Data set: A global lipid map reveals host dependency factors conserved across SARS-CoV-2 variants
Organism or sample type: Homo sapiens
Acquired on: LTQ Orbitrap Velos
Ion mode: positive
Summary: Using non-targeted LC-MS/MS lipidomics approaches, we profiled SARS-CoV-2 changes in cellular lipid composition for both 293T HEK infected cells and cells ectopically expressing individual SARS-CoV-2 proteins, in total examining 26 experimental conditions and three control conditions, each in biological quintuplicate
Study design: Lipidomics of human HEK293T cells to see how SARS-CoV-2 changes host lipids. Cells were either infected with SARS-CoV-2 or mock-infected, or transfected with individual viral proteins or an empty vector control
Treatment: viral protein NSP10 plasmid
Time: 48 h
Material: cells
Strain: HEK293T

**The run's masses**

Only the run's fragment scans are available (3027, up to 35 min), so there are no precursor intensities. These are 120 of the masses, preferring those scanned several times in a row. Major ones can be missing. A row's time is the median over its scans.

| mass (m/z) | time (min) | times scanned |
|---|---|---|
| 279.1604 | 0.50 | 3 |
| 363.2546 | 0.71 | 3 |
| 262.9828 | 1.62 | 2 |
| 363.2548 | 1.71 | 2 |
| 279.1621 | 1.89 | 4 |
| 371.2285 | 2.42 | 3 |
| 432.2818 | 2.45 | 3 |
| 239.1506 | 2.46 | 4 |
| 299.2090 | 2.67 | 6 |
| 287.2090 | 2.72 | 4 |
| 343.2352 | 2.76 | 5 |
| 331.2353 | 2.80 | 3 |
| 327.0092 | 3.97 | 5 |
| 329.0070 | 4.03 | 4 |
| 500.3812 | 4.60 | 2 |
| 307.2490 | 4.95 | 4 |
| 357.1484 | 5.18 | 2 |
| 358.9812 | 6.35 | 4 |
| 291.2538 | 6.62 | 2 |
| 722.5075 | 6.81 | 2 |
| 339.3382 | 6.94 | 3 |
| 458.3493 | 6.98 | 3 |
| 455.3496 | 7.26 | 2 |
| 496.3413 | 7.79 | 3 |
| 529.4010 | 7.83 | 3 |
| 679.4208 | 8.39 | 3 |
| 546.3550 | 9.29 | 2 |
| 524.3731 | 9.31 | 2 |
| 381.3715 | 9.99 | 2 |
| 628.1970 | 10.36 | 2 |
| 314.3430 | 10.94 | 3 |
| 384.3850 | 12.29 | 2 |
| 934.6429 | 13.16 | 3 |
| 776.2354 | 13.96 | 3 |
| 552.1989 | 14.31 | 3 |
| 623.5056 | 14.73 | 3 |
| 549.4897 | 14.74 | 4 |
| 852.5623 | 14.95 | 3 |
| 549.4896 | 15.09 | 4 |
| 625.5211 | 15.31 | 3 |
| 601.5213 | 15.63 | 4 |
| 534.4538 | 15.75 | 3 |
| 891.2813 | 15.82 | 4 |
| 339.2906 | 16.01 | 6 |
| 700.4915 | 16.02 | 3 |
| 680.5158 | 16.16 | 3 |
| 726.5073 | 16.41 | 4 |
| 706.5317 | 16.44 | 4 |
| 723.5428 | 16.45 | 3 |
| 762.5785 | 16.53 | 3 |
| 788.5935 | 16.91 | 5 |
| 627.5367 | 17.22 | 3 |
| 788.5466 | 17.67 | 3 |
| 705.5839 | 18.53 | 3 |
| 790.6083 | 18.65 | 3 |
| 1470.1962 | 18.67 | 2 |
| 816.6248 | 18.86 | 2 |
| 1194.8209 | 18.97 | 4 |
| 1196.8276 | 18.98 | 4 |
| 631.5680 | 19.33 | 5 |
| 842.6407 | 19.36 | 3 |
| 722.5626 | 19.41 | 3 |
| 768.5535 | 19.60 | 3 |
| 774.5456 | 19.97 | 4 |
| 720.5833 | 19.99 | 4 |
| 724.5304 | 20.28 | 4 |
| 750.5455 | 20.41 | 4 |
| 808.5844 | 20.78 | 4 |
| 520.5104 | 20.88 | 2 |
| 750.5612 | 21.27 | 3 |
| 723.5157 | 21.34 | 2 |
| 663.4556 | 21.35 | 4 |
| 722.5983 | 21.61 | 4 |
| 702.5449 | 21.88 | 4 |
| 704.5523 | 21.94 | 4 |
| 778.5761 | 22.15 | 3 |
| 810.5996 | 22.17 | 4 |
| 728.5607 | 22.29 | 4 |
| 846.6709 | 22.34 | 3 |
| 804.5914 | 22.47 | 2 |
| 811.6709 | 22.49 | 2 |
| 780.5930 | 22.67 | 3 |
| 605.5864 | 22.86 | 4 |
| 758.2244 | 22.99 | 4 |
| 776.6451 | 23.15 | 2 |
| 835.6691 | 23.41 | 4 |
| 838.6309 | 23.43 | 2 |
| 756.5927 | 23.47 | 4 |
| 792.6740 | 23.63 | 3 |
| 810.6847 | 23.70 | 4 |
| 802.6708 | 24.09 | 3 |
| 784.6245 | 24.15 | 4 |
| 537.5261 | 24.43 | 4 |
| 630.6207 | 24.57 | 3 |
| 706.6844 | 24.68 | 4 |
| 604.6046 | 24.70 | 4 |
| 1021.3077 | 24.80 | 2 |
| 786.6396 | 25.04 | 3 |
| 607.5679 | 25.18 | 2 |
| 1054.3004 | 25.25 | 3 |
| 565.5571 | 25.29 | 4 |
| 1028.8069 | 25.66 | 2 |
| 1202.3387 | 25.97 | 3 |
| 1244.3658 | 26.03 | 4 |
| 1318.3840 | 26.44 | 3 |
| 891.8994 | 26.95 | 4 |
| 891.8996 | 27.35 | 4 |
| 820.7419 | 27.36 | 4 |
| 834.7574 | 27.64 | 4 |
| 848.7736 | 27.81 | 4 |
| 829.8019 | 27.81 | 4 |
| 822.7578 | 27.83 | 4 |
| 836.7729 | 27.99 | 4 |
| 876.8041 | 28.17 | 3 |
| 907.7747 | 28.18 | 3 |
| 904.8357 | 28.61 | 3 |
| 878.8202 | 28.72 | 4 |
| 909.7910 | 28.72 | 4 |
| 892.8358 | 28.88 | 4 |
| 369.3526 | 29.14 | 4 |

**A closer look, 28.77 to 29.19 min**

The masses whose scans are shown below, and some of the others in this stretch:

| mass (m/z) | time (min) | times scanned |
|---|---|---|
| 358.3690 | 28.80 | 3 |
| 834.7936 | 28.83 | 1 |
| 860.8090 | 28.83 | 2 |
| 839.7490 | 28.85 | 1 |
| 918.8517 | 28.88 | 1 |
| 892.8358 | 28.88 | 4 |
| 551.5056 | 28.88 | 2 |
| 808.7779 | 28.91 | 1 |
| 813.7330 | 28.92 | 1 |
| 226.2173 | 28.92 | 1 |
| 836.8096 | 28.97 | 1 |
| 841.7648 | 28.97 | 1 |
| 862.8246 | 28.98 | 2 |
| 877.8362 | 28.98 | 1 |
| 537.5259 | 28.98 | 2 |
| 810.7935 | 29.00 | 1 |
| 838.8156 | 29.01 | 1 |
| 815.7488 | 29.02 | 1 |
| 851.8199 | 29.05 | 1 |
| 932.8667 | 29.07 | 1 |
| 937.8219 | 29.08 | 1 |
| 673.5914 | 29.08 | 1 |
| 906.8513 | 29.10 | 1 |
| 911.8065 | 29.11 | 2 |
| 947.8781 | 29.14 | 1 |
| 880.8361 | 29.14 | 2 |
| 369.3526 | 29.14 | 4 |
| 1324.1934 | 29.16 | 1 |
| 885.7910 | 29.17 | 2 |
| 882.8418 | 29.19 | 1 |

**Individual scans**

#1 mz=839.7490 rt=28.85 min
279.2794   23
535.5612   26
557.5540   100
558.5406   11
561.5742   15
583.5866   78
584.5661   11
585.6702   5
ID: Best ion formula, uncertain: C53H100NaO5+. This ion alone may not settle the call.

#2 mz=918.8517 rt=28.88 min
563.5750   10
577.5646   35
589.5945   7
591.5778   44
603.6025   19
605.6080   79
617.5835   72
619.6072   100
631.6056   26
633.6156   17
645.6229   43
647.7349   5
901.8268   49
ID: The ion is C58H112NO6+. A better scan would help confirm this.

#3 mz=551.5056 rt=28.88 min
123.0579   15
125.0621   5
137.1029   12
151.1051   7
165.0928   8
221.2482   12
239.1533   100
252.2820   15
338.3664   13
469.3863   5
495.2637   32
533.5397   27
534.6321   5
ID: The ion is C35H67O4+. A better scan would help confirm this.

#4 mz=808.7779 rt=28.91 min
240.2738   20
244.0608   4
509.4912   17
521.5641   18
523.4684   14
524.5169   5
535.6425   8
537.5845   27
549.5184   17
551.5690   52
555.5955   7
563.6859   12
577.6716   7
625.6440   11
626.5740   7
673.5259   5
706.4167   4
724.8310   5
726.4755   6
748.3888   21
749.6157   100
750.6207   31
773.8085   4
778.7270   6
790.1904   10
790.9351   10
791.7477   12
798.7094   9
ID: Best ion formula, uncertain: C51H102NO5+.

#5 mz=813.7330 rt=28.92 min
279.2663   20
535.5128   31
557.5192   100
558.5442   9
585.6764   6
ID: Best ion formula, uncertain: C51H98NaO5+. This ion alone may not settle the call.

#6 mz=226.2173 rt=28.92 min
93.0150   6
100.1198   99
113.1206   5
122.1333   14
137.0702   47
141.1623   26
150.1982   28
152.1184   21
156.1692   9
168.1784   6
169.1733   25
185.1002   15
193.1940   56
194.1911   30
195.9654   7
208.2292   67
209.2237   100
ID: Best ion formula, uncertain: C14H28NO+. A better scan would help confirm this. Much of the strong signal is not assigned to this ion.

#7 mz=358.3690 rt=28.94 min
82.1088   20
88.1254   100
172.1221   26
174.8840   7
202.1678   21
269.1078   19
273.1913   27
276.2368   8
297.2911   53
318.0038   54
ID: Best ion formula, uncertain: C22H48NO2+. Much of the strong signal is not assigned to this ion.

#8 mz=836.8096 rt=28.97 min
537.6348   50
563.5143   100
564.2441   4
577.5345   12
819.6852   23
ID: Best ion formula, uncertain: C53H106NO5+. Much of the strong signal is not assigned to this ion.

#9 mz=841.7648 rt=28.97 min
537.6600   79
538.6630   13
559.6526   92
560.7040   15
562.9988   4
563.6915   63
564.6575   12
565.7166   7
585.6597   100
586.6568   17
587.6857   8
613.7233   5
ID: Best ion formula, uncertain: C53H102NaO5+. This ion alone may not settle the call.

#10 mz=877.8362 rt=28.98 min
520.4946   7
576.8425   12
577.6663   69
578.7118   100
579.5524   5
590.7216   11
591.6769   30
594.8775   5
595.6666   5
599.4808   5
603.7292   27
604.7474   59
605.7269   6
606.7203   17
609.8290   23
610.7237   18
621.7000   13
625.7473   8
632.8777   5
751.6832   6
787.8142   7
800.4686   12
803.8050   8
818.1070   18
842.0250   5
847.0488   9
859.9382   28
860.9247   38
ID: Best ion formula, uncertain: C55H109N2O5+. A better scan would help confirm this.

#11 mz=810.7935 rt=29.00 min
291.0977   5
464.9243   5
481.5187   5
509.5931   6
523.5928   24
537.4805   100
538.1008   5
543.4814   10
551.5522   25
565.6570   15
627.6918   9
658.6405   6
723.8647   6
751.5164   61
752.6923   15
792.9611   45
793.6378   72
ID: Best ion formula, uncertain: C51H104NO5+. Much of the strong signal is not assigned to this ion.

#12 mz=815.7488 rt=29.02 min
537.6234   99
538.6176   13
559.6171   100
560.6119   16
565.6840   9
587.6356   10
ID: Best ion formula, uncertain: C51H100NaO5+. This ion alone may not settle the call.

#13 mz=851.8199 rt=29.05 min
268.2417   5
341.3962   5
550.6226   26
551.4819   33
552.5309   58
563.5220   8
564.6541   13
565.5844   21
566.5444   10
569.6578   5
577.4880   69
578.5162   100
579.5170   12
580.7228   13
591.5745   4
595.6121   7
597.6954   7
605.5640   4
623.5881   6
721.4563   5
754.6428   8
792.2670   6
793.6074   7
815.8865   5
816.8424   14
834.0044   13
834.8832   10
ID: Best ion formula, uncertain: C53H107N2O5+. A better scan would help confirm this.

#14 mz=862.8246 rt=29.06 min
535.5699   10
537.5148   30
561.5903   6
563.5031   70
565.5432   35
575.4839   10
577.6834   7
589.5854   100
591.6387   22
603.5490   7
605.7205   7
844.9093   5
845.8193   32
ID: Best ion formula, uncertain: C55H108NO5+. (p = 0.58).
Fragment ions:
- m/z 563.5031 C36H67O4+

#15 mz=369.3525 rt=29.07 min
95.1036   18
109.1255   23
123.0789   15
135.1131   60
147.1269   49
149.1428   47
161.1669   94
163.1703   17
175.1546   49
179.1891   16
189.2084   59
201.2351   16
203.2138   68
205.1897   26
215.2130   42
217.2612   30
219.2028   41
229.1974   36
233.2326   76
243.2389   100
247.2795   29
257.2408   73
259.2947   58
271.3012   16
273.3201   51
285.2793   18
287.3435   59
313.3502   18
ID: The ion is C27H45+. A better scan would help confirm this. Much of the strong signal is not assigned to this ion.

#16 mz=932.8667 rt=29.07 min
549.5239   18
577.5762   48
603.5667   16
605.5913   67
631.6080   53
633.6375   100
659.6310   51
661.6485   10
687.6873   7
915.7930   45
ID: Best ion formula, uncertain: C59H114NO6+. A better scan would help confirm this.

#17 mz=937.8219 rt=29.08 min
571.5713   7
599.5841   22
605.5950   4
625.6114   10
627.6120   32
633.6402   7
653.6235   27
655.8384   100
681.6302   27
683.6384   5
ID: The ion is C59H110NaO6+. A better scan would help confirm this.

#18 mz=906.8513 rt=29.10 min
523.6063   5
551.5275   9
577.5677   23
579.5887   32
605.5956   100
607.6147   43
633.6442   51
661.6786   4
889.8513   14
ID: Best ion formula, uncertain: C57H112NO6+.

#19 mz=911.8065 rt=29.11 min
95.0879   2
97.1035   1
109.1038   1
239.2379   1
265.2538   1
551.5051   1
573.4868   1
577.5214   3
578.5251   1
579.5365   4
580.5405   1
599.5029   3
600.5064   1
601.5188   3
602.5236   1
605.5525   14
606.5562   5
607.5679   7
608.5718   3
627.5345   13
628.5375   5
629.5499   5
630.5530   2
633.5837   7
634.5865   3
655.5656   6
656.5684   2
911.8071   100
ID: Likely formula C57H108O6 ([M+Na]+, ion C57H108NaO6+). (p = 0.86). Class: Glycerolipids.
Fragment ions:
- m/z 911.8071 C57H108NaO6+ precursor
- m/z 655.5656 C41H76NaO4+
- m/z 629.5499 C39H74NaO4+
- m/z 627.5345 C39H72NaO4+
- m/z 599.5029 C37H68NaO4+
- m/z 577.5214 C37H69O4+
- m/z 573.4868 C35H66NaO4+
- m/z 265.2538 C18H33O+
- m/z 239.2379 C16H31O+

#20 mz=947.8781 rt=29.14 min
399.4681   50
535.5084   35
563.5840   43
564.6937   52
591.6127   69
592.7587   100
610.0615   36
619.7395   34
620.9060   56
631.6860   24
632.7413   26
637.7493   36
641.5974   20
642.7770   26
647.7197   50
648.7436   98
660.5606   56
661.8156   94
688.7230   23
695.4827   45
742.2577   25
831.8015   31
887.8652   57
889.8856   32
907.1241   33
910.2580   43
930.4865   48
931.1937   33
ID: Best ion formula, uncertain: C59H115N2O6+. This ion alone may not settle the call.

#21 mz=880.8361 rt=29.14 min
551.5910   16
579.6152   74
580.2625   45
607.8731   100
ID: The ion is C55H110NO6+. A better scan would help confirm this. Much of the strong signal is not assigned to this ion.

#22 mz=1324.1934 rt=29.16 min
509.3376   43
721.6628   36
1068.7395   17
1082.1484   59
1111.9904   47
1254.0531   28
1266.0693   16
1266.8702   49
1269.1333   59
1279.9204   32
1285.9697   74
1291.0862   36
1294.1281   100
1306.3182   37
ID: Best ion formula, uncertain: C90H156NaO4+. This ion alone may not settle the call.

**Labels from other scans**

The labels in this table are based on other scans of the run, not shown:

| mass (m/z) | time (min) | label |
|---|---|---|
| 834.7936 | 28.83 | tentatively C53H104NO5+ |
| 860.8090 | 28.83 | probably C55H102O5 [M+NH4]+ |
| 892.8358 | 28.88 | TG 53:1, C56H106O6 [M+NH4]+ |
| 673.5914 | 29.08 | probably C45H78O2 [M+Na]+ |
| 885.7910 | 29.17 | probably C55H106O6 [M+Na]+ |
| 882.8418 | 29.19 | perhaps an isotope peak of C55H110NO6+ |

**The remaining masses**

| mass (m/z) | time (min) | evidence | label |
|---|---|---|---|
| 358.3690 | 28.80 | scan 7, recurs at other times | tentatively C22H48NO2+ (the spectrum may be mixed) (perhaps background, or a peak's tail) |
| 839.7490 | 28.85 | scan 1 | tentatively C53H100NaO5+ |
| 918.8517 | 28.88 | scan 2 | probably C58H112NO6+ |
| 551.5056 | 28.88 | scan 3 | probably C35H67O4+ |
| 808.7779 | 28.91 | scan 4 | tentatively C51H102NO5+ |
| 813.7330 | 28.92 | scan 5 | tentatively C51H98NaO5+ |
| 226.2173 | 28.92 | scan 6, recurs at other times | tentatively C14H28NO+ (the spectrum may be mixed) (perhaps background, or a peak's tail) |
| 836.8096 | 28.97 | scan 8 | tentatively C53H106NO5+ (the spectrum may be mixed) |
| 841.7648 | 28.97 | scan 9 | tentatively C53H102NaO5+ |
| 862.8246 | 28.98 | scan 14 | tentatively C55H108NO5+ |
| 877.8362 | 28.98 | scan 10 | tentatively C55H109N2O5+ |
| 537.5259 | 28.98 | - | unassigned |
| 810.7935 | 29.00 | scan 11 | tentatively C51H104NO5+ (the spectrum may be mixed) |
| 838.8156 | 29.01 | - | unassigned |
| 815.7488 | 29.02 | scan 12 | tentatively C51H100NaO5+ |
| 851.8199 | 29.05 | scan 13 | tentatively C53H107N2O5+ |
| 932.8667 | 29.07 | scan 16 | tentatively C59H114NO6+ |
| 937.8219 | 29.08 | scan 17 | probably C59H110NaO6+ |
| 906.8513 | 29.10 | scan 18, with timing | probably [M+NH4]+ of the molecule that gives 911.8065 (C57H108O6) |
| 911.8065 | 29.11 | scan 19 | probably C57H108O6 [M+Na]+ |
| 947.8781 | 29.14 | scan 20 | tentatively C59H115N2O6+ |
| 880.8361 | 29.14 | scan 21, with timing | probably [M+NH4]+ of the molecule that gives 885.7910 (C55H106O6) |
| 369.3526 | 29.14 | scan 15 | probably C27H45+ (the spectrum may be mixed) |
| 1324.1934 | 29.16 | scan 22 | tentatively C90H156NaO4+ |

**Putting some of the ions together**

- At 29.11 min, 2 masses probably come from one molecule, C57H108O6: 911.8065 [M+Na]+ and 906.8513 [M+NH4]+.
- At 29.17 min, 2 masses probably come from one molecule, C55H106O6: 885.7910 [M+Na]+ and 880.8361 [M+NH4]+.